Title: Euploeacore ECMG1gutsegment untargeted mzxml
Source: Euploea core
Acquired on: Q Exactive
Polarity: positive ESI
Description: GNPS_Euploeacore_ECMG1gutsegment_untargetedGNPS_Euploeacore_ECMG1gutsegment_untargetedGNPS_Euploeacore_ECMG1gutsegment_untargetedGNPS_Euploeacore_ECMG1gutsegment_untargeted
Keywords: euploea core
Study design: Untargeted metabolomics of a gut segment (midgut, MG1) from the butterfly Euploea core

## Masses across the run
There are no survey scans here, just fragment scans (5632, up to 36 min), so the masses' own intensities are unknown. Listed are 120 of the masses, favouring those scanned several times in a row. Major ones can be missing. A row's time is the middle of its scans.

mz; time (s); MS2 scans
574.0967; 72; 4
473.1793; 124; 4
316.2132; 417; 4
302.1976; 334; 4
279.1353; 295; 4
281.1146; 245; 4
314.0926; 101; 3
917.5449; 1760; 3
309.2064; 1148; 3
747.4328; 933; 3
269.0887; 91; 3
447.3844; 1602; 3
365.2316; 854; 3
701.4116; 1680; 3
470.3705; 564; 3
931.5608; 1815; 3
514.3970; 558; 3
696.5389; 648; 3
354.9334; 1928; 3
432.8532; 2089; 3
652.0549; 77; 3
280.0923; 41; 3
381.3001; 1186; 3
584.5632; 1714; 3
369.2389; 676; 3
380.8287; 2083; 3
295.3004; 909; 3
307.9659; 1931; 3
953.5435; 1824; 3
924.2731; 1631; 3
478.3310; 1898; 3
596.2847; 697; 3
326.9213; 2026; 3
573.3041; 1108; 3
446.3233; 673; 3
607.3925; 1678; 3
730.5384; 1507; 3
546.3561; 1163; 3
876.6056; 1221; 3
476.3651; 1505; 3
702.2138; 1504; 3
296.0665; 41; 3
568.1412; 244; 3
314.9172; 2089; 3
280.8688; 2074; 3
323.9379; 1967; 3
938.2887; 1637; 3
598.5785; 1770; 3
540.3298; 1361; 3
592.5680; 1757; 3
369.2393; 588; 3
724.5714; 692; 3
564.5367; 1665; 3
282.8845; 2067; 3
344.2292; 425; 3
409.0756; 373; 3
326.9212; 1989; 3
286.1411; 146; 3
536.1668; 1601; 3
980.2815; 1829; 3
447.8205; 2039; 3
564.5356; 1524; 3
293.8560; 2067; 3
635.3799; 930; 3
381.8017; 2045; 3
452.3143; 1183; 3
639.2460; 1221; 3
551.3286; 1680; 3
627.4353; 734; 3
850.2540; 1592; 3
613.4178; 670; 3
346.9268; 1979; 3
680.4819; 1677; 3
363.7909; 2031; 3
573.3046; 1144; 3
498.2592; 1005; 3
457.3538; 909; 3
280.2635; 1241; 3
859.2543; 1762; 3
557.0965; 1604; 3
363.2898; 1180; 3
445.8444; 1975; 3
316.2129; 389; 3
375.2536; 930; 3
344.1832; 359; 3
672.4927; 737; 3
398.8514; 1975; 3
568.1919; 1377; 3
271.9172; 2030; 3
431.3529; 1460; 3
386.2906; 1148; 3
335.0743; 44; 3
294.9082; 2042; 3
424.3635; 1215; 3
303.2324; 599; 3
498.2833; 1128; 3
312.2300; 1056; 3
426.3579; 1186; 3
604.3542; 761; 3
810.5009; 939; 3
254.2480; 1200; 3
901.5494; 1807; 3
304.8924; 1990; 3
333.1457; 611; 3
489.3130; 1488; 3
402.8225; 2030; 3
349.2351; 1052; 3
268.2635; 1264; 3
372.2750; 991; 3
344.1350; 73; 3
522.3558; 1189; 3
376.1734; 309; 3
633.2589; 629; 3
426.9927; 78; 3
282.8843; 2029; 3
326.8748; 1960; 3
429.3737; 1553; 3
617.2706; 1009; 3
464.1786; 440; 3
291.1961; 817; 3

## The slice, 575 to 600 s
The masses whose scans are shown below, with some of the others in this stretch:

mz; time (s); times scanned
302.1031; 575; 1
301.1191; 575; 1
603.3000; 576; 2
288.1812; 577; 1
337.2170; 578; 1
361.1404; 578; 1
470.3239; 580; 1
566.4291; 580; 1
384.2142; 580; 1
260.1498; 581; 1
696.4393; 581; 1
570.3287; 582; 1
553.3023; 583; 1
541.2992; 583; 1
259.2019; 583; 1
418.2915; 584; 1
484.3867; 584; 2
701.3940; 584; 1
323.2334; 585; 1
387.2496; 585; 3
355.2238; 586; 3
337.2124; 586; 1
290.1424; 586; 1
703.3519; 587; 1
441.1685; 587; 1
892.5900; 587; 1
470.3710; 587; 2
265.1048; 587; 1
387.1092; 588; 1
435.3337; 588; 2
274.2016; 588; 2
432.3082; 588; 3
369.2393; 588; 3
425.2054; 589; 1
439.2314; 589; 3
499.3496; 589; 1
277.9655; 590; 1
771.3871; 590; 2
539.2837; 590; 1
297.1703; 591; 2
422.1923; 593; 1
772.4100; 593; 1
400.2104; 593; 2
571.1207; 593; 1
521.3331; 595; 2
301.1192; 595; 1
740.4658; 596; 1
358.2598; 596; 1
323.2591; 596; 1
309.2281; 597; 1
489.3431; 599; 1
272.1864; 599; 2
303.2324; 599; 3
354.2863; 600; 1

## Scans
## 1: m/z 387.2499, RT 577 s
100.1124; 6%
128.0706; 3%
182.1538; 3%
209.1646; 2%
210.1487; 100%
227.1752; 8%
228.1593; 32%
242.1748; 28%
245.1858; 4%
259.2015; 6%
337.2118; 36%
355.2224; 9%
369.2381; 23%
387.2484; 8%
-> Ion formula C19H35N2O6+; adduct and structure open. (p = 1.00).
Assigned peaks:
  m/z 100.1124 C6H14N+
  m/z 210.1487 C12H20NO2+ (C7H15NO4 lost)
  m/z 227.1752 C12H23N2O2+ (C7H12O4 lost)
  m/z 228.1593 C12H22NO3+ (C7H13NO3 lost)
  m/z 242.1748 C13H24NO3+ (C6H11NO3 lost)
  m/z 259.2015 C13H27N2O3+ (C6H8O3 lost)
  m/z 337.2118 C18H29N2O4+
  m/z 355.2224 C18H31N2O5+ (CH4O lost)
  m/z 369.2381 C19H33N2O5+ (H2O lost)
  m/z 387.2484 C19H35N2O6+ (precursor)

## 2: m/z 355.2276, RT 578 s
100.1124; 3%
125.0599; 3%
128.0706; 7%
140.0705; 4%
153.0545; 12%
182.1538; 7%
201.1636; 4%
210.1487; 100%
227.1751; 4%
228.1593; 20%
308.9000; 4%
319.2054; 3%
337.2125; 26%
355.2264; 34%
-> Ion formula C23H31O3+; adduct and structure open. This ion alone may not settle the call. Some main peaks are unassigned, so the spectrum may be mixed.

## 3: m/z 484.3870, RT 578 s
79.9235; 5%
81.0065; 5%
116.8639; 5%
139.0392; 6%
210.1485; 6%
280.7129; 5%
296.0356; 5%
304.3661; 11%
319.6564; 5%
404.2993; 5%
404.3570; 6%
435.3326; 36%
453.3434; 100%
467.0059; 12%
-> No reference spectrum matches. No confident formula. Precursor loses CH5N to 453.3434. By mass alone: 139.0392 C7H7O3+.

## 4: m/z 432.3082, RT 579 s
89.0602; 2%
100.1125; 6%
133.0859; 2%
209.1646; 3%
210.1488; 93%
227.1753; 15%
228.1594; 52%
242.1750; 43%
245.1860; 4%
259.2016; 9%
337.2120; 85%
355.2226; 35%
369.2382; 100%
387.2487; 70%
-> Tentative composition C21H42N3O6+. (p = 0.71).
Assigned peaks:
  m/z 100.1125 C6H14N+
  m/z 210.1488 C12H20NO2+
  m/z 227.1753 C12H23N2O2+
  m/z 228.1594 C12H22NO3+
  m/z 242.1750 C13H24NO3+ (C8H18N2O3 lost)
  m/z 245.1860 C12H25N2O3+ (C9H17NO3 lost)
  m/z 259.2016 C13H27N2O3+ (C8H15NO3 lost)
  m/z 337.2120 C18H29N2O4+
  m/z 355.2226 C18H31N2O5+
  m/z 369.2382 C19H33N2O5+
  m/z 387.2487 C19H35N2O6+ (C2H7N lost)

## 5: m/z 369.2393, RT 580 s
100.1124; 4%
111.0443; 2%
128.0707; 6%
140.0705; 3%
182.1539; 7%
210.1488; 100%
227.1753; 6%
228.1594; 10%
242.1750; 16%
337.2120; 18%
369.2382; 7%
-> Ion formula C19H33N2O5+; adduct and structure open. (p = 0.99).
Assigned peaks:
  m/z 100.1124 C6H14N+
  m/z 128.0707 C6H10NO2+
  m/z 182.1539 C11H20NO+ (C8H13NO4 lost)
  m/z 210.1488 C12H20NO2+ (C7H13NO3 lost)
  m/z 227.1753 C12H23N2O2+ (C7H10O3 lost)
  m/z 228.1594 C12H22NO3+ (C7H11NO2 lost)
  m/z 242.1750 C13H24NO3+ (C6H9NO2 lost)
  m/z 337.2120 C18H29N2O4+ (CH4O lost)
  m/z 369.2382 C19H33N2O5+ (precursor)

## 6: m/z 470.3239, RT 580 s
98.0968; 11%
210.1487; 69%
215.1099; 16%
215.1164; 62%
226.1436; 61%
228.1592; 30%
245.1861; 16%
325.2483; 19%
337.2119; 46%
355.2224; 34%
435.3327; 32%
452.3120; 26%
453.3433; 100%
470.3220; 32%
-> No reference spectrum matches. No confident formula. Precursor loses H2O to 452.3120. By mass alone: 98.0968 C6H12N+.

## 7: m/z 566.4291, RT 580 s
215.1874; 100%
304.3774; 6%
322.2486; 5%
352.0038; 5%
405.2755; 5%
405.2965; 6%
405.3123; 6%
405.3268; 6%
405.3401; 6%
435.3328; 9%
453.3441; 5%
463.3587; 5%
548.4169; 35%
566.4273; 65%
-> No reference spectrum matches. No confident formula. Precursor loses H2O to 548.4169.

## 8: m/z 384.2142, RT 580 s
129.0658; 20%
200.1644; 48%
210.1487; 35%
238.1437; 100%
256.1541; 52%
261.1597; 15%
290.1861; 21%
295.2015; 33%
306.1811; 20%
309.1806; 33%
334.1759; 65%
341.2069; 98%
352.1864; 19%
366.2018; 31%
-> Tentative composition C18H30N3O6+. (p = 0.57).
Assigned peaks:
  m/z 129.0658 C5H9N2O2+
  m/z 200.1644 C11H22NO2+ (C7H8N2O4 lost)
  m/z 210.1487 C12H20NO2+ (C6H10N2O4 lost)
  m/z 238.1437 C13H20NO3+ (C5H10N2O3 lost)
  m/z 256.1541 C13H22NO4+ (C5H8N2O2 lost)
  m/z 261.1597 C15H21N2O2+ (C3H9NO4 lost)
  m/z 290.1861 C16H24N3O2+ (C2H6O4 lost)
  m/z 295.2015 C16H27N2O3+ (C2H3NO3 lost)
  m/z 306.1811 C16H24N3O3+ (C2H6O3 lost)
  m/z 309.1806 C16H25N2O4+ (C2H5NO2 lost)
  m/z 334.1759 C17H24N3O4+
  m/z 341.2069 C17H29N2O5+ (HNCO lost)
  m/z 352.1864 C17H26N3O5+ (CH4O lost)
  m/z 366.2018 C18H28N3O5+ (H2O lost)

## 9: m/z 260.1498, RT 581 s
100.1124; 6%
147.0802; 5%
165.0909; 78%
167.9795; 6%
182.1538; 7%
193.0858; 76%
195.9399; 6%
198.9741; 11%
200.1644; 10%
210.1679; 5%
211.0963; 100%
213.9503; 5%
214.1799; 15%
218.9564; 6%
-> Ion formula C12H22NO5+; adduct and structure open. (p = 0.99).
Assigned peaks:
  m/z 100.1124 C6H14N+ (C6H8O5 lost)
  m/z 147.0802 C10H11O+
  m/z 165.0909 C10H13O2+
  m/z 182.1538 C11H20NO+ (CH2O4 lost)
  m/z 193.0858 C11H13O3+
  m/z 211.0963 C11H15O4+

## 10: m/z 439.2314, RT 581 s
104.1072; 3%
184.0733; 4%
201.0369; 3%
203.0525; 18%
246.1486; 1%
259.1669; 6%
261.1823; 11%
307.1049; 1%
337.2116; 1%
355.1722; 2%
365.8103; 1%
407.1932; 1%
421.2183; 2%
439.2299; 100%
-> C21H36NaO8+; most likely C21H36O8 as [M+Na]+. No structure assigned. (p = 0.91).
Assigned peaks:
  m/z 201.0369 C6H10NaO6+
  m/z 203.0525 C6H12NaO6+
  m/z 259.1669 C15H24NaO2+ (C6H12O6 lost)
  m/z 261.1823 C15H26NaO2+ (C6H10O6 lost)
  m/z 355.1722 C16H28NaO7+ (C5H8O lost)
  m/z 421.2183 C21H34NaO7+ (H2O lost)
  m/z 439.2299 C21H36NaO8+ (precursor)

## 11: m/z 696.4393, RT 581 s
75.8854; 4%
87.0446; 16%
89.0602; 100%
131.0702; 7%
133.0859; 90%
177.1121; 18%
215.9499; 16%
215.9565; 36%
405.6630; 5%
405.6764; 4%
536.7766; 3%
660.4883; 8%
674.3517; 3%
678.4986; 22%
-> Tentative composition C30H66NO16+. The call may need more than this one scan. (p = 0.57).
Structure candidates for C30H62O16 [M+NH4]+, most likely first:
  HO-PEG15-OH, OCCOCCOCCOCCOCCOCCOCCOCCOCCOCCOCCOCCOCCOCCOCCO 0.24
  not listed 0.76
Assigned peaks:
  m/z 87.0446 C4H7O2+
  m/z 89.0602 C4H9O2+
  m/z 131.0702 C6H11O3+
  m/z 133.0859 C6H13O3+
  m/z 177.1121 C8H17O4+

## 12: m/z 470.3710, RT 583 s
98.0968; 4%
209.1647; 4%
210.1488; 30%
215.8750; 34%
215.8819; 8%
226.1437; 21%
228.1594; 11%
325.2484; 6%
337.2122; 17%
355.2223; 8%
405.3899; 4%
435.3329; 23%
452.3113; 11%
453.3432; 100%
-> C24H48N5O4+; most likely C24H44N4O4 as [M+NH4]+. No structure assigned. This scan alone may not settle the call. (p = 0.80).
Structure candidates for C24H44N4O4 [M+NH4]+, most likely first:
  O=C1CCCCC(=O)NCCCCCCNC(=O)CCCCC(=O)NCCCCCCN1 0.18
  O=C1CCCCCNC(=O)CCCCCNC(=O)CCCCCNC(=O)CCCCCN1 0.09
  not listed 0.73
Assigned peaks:
  m/z 98.0968 C6H12N+
  m/z 210.1488 C12H20NO2+
  m/z 226.1437 C12H20NO3+
  m/z 228.1594 C12H22NO3+
  m/z 325.2484 C18H33N2O3+ (C6H15N3O lost)
  m/z 435.3329 C24H43N4O3+ (H2O + NH3 lost)
  m/z 453.3432 C24H45N4O4+ (NH3 lost)

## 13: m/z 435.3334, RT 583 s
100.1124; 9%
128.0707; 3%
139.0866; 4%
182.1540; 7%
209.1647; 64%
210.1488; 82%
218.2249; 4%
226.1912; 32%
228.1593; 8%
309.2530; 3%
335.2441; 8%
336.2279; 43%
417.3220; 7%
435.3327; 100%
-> Elutes with scan 12, and together they fit one molecule, C24H44N4O4, as [M+NH4]+ there and [M+H-H2O]+ here. That would make the ion C24H43N4O3+.
Assigned peaks:
  m/z 100.1124 C6H14N+
  m/z 139.0866 C7H11N2O+
  m/z 182.1540 C11H20NO+
  m/z 209.1647 C12H21N2O+
  m/z 210.1488 C12H20NO2+
  m/z 226.1912 C12H24N3O+
  m/z 228.1593 C12H22NO3+
  m/z 309.2530 C18H33N2O2+ (C6H10N2O lost)
  m/z 335.2441 C18H31N4O2+ (C6H12O lost)
  m/z 336.2279 C18H30N3O3+ (C6H13N lost)
  m/z 417.3220 C24H41N4O2+ (H2O lost)
  m/z 435.3327 C24H43N4O3+ (precursor)

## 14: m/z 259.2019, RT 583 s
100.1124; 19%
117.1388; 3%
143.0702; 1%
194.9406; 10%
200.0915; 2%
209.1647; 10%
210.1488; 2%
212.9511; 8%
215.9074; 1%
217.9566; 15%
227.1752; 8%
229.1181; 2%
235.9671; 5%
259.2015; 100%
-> Tentative composition C13H27N2O3+. The call may need more than this one scan. (p = 0.68).
Structure candidates for C13H26N2O3 [M+H]+, most likely first:
  7-(6-aminohexylamino)-7-oxoheptanoic acid, NCCCCCCNC(=O)CCCCCC(=O)O 0.24
  methyl 6-(6-aminohexylamino)-6-oxohexanoate, COC(=O)CCCCC(=O)NCCCCCCN 0.04
  not listed 0.72
Assigned peaks:
  m/z 100.1124 C6H14N+ (C7H13NO3 lost)
  m/z 117.1388 C6H17N2+ (C7H10O3 lost)
  m/z 143.0702 C7H11O3+ (C6H16N2 lost)
  m/z 209.1647 C12H21N2O+
  m/z 210.1488 C12H20NO2+
  m/z 227.1752 C12H23N2O2+ (CH4O lost)
  m/z 259.2015 C13H27N2O3+ (precursor)

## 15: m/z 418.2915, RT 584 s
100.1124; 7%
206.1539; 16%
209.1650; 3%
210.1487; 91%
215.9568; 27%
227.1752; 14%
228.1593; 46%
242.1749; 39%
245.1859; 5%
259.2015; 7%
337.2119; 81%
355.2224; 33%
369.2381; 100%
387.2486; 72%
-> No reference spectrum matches. Tentative formulas, best first: C20H40N3O6+ 0.46. Precursor loses CH5N to 387.2486. By mass alone: 100.1124 C6H14N+.

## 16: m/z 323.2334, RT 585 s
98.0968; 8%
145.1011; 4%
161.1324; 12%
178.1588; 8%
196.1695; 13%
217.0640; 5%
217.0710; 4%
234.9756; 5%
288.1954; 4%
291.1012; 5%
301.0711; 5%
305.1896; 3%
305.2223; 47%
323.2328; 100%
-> Ion formula C18H31N2O3+; adduct and structure open. (p = 0.99).
Assigned peaks:
  m/z 98.0968 C6H12N+
  m/z 145.1011 C11H13+ (C7H18N2O3 lost)
  m/z 161.1324 C12H17+ (C6H14N2O3 lost)
  m/z 178.1588 C12H20N+ (C6H11NO3 lost)
  m/z 196.1695 C12H22NO+ (C6H9NO2 lost)
  m/z 288.1954 C18H26NO2+ (H2O + NH3 lost)
  m/z 305.2223 C18H29N2O2+ (H2O lost)
  m/z 323.2328 C18H31N2O3+ (precursor)

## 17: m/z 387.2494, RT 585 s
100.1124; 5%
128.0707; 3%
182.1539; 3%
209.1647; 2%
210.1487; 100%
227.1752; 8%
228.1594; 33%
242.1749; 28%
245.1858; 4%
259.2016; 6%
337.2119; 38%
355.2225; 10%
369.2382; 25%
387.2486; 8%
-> Ion formula C19H35N2O6+; adduct and structure open. (p = 1.00).
Assigned peaks:
  m/z 100.1124 C6H14N+
  m/z 210.1487 C12H20NO2+ (C7H15NO4 lost)
  m/z 227.1752 C12H23N2O2+ (C7H12O4 lost)
  m/z 228.1594 C12H22NO3+ (C7H13NO3 lost)
  m/z 242.1749 C13H24NO3+ (C6H11NO3 lost)
  m/z 245.1858 C12H25N2O3+ (C7H10O3 lost)
  m/z 259.2016 C13H27N2O3+ (C6H8O3 lost)
  m/z 337.2119 C18H29N2O4+
  m/z 355.2225 C18H31N2O5+ (CH4O lost)
  m/z 369.2382 C19H33N2O5+ (H2O lost)
  m/z 387.2486 C19H35N2O6+ (precursor)

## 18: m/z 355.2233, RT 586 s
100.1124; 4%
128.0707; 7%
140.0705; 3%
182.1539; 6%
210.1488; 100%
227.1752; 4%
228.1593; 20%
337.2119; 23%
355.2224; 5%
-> Ion formula C18H31N2O5+; adduct and structure open. (p = 0.99).
Assigned peaks:
  m/z 128.0707 C6H10NO2+
  m/z 182.1539 C11H20NO+ (C7H11NO4 lost)
  m/z 210.1488 C12H20NO2+ (C6H11NO3 lost)
  m/z 227.1752 C12H23N2O2+ (C6H8O3 lost)
  m/z 228.1593 C12H22NO3+ (C6H9NO2 lost)
  m/z 337.2119 C18H29N2O4+ (H2O lost)
  m/z 355.2224 C18H31N2O5+ (precursor)

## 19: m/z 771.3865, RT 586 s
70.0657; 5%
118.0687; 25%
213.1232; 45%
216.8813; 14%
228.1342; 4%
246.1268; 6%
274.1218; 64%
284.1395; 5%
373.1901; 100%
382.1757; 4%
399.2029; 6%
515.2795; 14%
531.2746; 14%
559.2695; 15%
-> C37H55N8O8S+; most likely C37H54N8O8S as [M+H]+. No structure assigned. (p = 0.76).
Structure candidates for C37H54N8O8S [M+H]+, most likely first:
  CNC(CCSC)C(=O)NC(CCC(N)=O)C(=O)NC(C(=O)NC(Cc1c[nH]c2ccccc12)C(=O)N1CCCC1C(=O)N1CCCC1C(=O)O)C(C)C (in silico) 0.11
  not listed 0.89
Assigned peaks:
  m/z 70.0657 C4H8N+
  m/z 118.0687 C5H12NS+
  m/z 213.1232 C10H17N2O3+
  m/z 246.1268 C10H20N3O2S+

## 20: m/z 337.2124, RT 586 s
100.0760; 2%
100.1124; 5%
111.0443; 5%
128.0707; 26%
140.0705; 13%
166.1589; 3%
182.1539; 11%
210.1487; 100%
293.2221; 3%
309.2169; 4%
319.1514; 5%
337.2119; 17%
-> Tentative composition C18H29N2O4+. (p = 0.82).
Assigned peaks:
  m/z 100.1124 C6H14N+
  m/z 111.0443 C6H7O2+
  m/z 128.0707 C6H10NO2+
  m/z 140.0705 C7H10NO2+ (C11H19NO2 lost)
  m/z 182.1539 C11H20NO+ (C7H9NO3 lost)
  m/z 210.1487 C12H20NO2+ (C6H9NO2 lost)
  m/z 309.2169 C17H29N2O3+ (CO lost)
  m/z 337.2119 C18H29N2O4+ (precursor)

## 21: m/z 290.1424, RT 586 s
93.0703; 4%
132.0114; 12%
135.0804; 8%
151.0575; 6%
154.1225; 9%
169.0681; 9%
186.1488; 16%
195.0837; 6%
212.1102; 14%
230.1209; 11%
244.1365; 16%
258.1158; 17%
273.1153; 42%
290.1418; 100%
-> C13H24NO4S+; most likely C13H23NO4S as [M+H]+. No structure assigned. (p = 0.88). Class: Carboxylic acids and derivatives.
Structure candidates for C13H23NO4S [M+H]+, most likely first:
  COC(=O)CCCCCCCC1NC(C(=O)O)CS1 (in silico) 0.21
  not listed 0.79
Assigned peaks:
  m/z 93.0703 C7H9+ (C6H15NO4S lost)
  m/z 132.0114 C4H6NO2S+ (C9H18O2 lost)
  m/z 135.0804 C9H11O+
  m/z 151.0575 C9H11S+
  m/z 154.1225 C9H16NO+ (C4H8O3S lost)
  m/z 169.0681 C9H13OS+ (C4H11NO3 lost)
  m/z 186.1488 C10H20NO2+ (C3H4O2S lost)
  m/z 195.0837 C11H15OS+
  m/z 212.1102 C11H18NOS+ (C2H6O3 lost)
  m/z 230.1209 C11H20NO2S+ (C2H4O2 lost)
  m/z 244.1365 C12H22NO2S+ (CH2O2 lost)
  m/z 258.1158 C12H20NO3S+ (CH4O lost)
  m/z 273.1153 C13H21O4S+ (NH3 lost)
  m/z 290.1418 C13H24NO4S+ (precursor)

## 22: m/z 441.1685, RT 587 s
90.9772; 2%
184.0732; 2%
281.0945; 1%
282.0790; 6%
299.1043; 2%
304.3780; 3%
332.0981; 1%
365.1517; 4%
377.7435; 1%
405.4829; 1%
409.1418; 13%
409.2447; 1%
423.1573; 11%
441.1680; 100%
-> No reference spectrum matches. Tentative formulas, best first: C20H29N2O7S+ 0.09. Precursor loses H2O to 423.1573, CH4O to 409.1418.

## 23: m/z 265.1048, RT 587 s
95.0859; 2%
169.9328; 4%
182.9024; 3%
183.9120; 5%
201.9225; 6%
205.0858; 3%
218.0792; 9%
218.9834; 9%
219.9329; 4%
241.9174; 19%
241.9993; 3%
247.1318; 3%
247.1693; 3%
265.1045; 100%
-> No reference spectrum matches. No confident formula. By mass alone: 95.0859 C7H11+.

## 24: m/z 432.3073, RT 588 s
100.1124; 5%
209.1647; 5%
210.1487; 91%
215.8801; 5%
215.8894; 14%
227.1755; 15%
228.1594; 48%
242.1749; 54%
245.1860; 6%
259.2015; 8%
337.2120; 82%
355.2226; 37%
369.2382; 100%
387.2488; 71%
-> Tentative composition C21H42N3O6+. (p = 0.71).
Assigned peaks:
  m/z 100.1124 C6H14N+
  m/z 209.1647 C12H21N2O+
  m/z 210.1487 C12H20NO2+
  m/z 227.1755 C12H23N2O2+
  m/z 228.1594 C12H22NO3+
  m/z 242.1749 C13H24NO3+ (C8H18N2O3 lost)
  m/z 245.1860 C12H25N2O3+ (C9H17NO3 lost)
  m/z 259.2015 C13H27N2O3+ (C8H15NO3 lost)
  m/z 337.2120 C18H29N2O4+
  m/z 355.2226 C18H31N2O5+
  m/z 369.2382 C19H33N2O5+
  m/z 387.2488 C19H35N2O6+ (C2H7N lost)

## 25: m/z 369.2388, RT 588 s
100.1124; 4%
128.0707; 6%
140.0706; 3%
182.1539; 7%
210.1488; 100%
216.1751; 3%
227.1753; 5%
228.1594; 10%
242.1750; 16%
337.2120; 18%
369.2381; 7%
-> Ion formula C19H33N2O5+; adduct and structure open. (p = 0.99).
Assigned peaks:
  m/z 128.0707 C6H10NO2+
  m/z 182.1539 C11H20NO+ (C8H13NO4 lost)
  m/z 210.1488 C12H20NO2+ (C7H13NO3 lost)
  m/z 227.1753 C12H23N2O2+ (C7H10O3 lost)
  m/z 228.1594 C12H22NO3+ (C7H11NO2 lost)
  m/z 242.1750 C13H24NO3+ (C6H9NO2 lost)
  m/z 337.2120 C18H29N2O4+ (CH4O lost)
  m/z 369.2381 C19H33N2O5+ (precursor)

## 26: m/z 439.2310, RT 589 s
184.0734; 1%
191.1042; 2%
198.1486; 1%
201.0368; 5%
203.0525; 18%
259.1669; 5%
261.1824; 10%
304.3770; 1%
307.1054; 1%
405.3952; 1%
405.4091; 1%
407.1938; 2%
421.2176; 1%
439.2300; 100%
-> C21H36NaO8+; most likely C21H36O8 as [M+Na]+. No structure assigned. (p = 0.95).
Assigned peaks:
  m/z 191.1042 C10H16NaO2+
  m/z 201.0368 C6H10NaO6+
  m/z 203.0525 C6H12NaO6+
  m/z 259.1669 C15H24NaO2+ (C6H12O6 lost)
  m/z 261.1824 C15H26NaO2+ (C6H10O6 lost)
  m/z 439.2300 C21H36NaO8+ (precursor)

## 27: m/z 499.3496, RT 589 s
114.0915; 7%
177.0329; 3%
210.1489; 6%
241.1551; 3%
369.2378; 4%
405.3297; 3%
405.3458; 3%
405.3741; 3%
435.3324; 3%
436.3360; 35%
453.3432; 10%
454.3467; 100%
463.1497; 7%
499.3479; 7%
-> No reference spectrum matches. No confident formula. Precursor loses CH2O2 to 453.3432. By mass alone: 114.0915 C6H12NO+.

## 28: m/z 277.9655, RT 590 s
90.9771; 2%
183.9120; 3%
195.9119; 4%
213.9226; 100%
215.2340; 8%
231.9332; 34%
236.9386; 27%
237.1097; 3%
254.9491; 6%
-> Reads as inorganic or metal-containing ion. (p = 0.80)

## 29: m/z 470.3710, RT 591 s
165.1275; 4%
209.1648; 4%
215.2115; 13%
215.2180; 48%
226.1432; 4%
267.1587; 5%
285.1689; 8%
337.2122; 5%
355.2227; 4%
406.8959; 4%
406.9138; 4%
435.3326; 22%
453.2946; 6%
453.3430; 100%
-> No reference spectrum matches. No confident formula. Precursor loses NH3 to 453.3430, H2O + NH3 to 435.3326.

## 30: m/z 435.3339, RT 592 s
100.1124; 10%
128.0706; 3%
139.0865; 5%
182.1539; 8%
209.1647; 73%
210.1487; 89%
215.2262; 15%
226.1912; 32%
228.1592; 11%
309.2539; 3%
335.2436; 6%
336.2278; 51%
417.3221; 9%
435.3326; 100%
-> Elutes with scan 12, and the two masses fit one molecule, C24H44N4O4, as [M+NH4]+ there and [M+H-H2O]+ here. So this ion is probably C24H43N4O3+.
Assigned peaks:
  m/z 100.1124 C6H14N+
  m/z 139.0865 C7H11N2O+
  m/z 182.1539 C11H20NO+
  m/z 209.1647 C12H21N2O+
  m/z 210.1487 C12H20NO2+
  m/z 226.1912 C12H24N3O+
  m/z 228.1592 C12H22NO3+
  m/z 335.2436 C18H31N4O2+ (C6H12O lost)
  m/z 336.2278 C18H30N3O3+ (C6H13N lost)
  m/z 417.3221 C24H41N4O2+ (H2O lost)
  m/z 435.3326 C24H43N4O3+ (precursor)

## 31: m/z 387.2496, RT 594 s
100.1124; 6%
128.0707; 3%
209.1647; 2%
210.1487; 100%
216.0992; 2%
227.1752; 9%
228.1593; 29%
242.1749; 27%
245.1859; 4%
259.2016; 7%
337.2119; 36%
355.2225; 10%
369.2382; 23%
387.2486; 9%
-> Ion formula C19H35N2O6+; adduct and structure open. (p = 1.00).
Assigned peaks:
  m/z 100.1124 C6H14N+
  m/z 210.1487 C12H20NO2+ (C7H15NO4 lost)
  m/z 227.1752 C12H23N2O2+ (C7H12O4 lost)
  m/z 228.1593 C12H22NO3+ (C7H13NO3 lost)
  m/z 242.1749 C13H24NO3+ (C6H11NO3 lost)
  m/z 245.1859 C12H25N2O3+ (C7H10O3 lost)
  m/z 259.2016 C13H27N2O3+ (C6H8O3 lost)
  m/z 337.2119 C18H29N2O4+
  m/z 355.2225 C18H31N2O5+ (CH4O lost)
  m/z 369.2382 C19H33N2O5+ (H2O lost)
  m/z 387.2486 C19H35N2O6+ (precursor)

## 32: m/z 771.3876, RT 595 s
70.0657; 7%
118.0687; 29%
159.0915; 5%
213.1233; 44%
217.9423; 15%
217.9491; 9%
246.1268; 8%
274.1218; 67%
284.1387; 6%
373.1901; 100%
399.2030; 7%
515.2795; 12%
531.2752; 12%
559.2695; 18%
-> C37H55N8O8S+; most likely C37H54N8O8S as [M+H]+. No structure assigned. (p = 0.74).
Structure candidates for C37H54N8O8S [M+H]+, most likely first:
  CNC(CCSC)C(=O)NC(CCC(N)=O)C(=O)NC(C(=O)NC(Cc1c[nH]c2ccccc12)C(=O)N1CCCC1C(=O)N1CCCC1C(=O)O)C(C)C (in silico) 0.11
  not listed 0.89
Assigned peaks:
  m/z 70.0657 C4H8N+
  m/z 118.0687 C5H12NS+
  m/z 159.0915 C10H11N2+
  m/z 246.1268 C10H20N3O2S+

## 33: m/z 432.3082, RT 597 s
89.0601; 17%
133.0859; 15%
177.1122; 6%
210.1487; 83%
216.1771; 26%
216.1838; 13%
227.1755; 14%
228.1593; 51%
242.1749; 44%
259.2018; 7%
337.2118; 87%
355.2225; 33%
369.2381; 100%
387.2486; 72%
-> Tentative composition C21H42N3O6+. (p = 0.71).
Assigned peaks:
  m/z 210.1487 C12H20NO2+
  m/z 227.1755 C12H23N2O2+
  m/z 228.1593 C12H22NO3+
  m/z 242.1749 C13H24NO3+ (C8H18N2O3 lost)
  m/z 259.2018 C13H27N2O3+ (C8H15NO3 lost)
  m/z 337.2118 C18H29N2O4+
  m/z 355.2225 C18H31N2O5+
  m/z 369.2381 C19H33N2O5+
  m/z 387.2486 C19H35N2O6+ (C2H7N lost)

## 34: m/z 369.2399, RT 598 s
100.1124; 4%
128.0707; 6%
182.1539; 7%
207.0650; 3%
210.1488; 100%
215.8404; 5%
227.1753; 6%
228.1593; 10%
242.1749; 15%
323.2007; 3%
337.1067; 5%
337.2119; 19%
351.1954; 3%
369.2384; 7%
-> Ion formula C19H33N2O5+; adduct and structure open. (p = 0.99).
Assigned peaks:
  m/z 128.0707 C6H10NO2+
  m/z 182.1539 C11H20NO+ (C8H13NO4 lost)
  m/z 210.1488 C12H20NO2+ (C7H13NO3 lost)
  m/z 227.1753 C12H23N2O2+ (C7H10O3 lost)
  m/z 228.1593 C12H22NO3+ (C7H11NO2 lost)
  m/z 242.1749 C13H24NO3+ (C6H9NO2 lost)
  m/z 337.2119 C18H29N2O4+ (CH4O lost)
  m/z 369.2384 C19H33N2O5+ (precursor)

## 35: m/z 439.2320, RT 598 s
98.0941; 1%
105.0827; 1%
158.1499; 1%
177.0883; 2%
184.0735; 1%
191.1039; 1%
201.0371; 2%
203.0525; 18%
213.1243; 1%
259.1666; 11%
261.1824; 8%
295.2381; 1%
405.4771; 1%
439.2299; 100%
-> C21H36NaO8+; most likely C21H36O8 as [M+Na]+. No structure assigned. (p = 0.98). Class: Prenol lipids.
Assigned peaks:
  m/z 177.0883 C9H14NaO2+
  m/z 191.1039 C10H16NaO2+
  m/z 201.0371 C6H10NaO6+
  m/z 203.0525 C6H12NaO6+
  m/z 259.1666 C15H24NaO2+ (C6H12O6 lost)
  m/z 261.1824 C15H26NaO2+ (C6H10O6 lost)
  m/z 439.2299 C21H36NaO8+ (precursor)

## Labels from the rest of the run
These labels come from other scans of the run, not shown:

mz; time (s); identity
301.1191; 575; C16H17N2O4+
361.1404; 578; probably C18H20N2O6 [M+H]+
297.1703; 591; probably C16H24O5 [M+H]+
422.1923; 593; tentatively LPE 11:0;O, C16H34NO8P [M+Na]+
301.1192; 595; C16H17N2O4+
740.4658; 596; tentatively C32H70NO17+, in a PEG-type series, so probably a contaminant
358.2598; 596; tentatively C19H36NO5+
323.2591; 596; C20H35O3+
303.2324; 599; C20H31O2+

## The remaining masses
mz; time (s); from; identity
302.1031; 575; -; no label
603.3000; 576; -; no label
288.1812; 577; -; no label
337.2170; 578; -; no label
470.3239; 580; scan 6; no label
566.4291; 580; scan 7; no label
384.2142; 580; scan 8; tentatively C18H30N3O6+
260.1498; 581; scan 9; C12H22NO5+
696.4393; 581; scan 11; tentatively C30H66NO16+, in a PEG-type series, so probably a contaminant
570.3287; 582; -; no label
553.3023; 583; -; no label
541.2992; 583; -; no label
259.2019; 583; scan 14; tentatively C13H27N2O3+
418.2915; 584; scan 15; no label
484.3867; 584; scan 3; no label
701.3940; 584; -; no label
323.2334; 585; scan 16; C18H31N2O3+
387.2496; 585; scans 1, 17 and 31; C19H35N2O6+
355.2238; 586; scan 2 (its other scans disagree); probably C23H31O3+ (the spectrum may be mixed)
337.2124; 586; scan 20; tentatively C18H29N2O4+
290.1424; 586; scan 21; probably C13H23NO4S [M+H]+
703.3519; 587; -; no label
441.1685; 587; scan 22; no label
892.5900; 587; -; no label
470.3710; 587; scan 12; probably C24H44N4O4 [M+NH4]+
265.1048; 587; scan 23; no label
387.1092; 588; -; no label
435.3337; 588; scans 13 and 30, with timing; probably [M+H-H2O]+ of the molecule that gives 470.3710 (C24H44N4O4)
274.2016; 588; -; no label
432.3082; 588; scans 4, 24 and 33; tentatively C21H42N3O6+
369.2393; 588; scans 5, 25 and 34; C19H33N2O5+
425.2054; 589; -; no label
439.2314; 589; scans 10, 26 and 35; probably C21H36O8 [M+Na]+
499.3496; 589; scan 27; no label
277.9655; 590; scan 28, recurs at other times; probably an inorganic or metal-containing ion (perhaps background, or a peak's tail)
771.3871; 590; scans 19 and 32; probably C37H54N8O8S [M+H]+
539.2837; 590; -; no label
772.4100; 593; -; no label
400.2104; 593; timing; probably [M+H]+ of the molecule that gives 422.1923 (tentatively LPE 11:0;O)
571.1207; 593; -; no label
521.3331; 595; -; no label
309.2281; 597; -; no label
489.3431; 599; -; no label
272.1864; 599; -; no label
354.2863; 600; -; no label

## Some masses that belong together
- At 587 s, 2 masses probably come from one molecule, C24H44N4O4: 470.3710 [M+NH4]+ and 435.3337 [M+H-H2O]+.
- At 593 s, 2 masses probably come from one molecule, tentatively LPE 11:0;O (C16H34NO8P): 422.1923 [M+Na]+ and 400.2104 [M+H]+.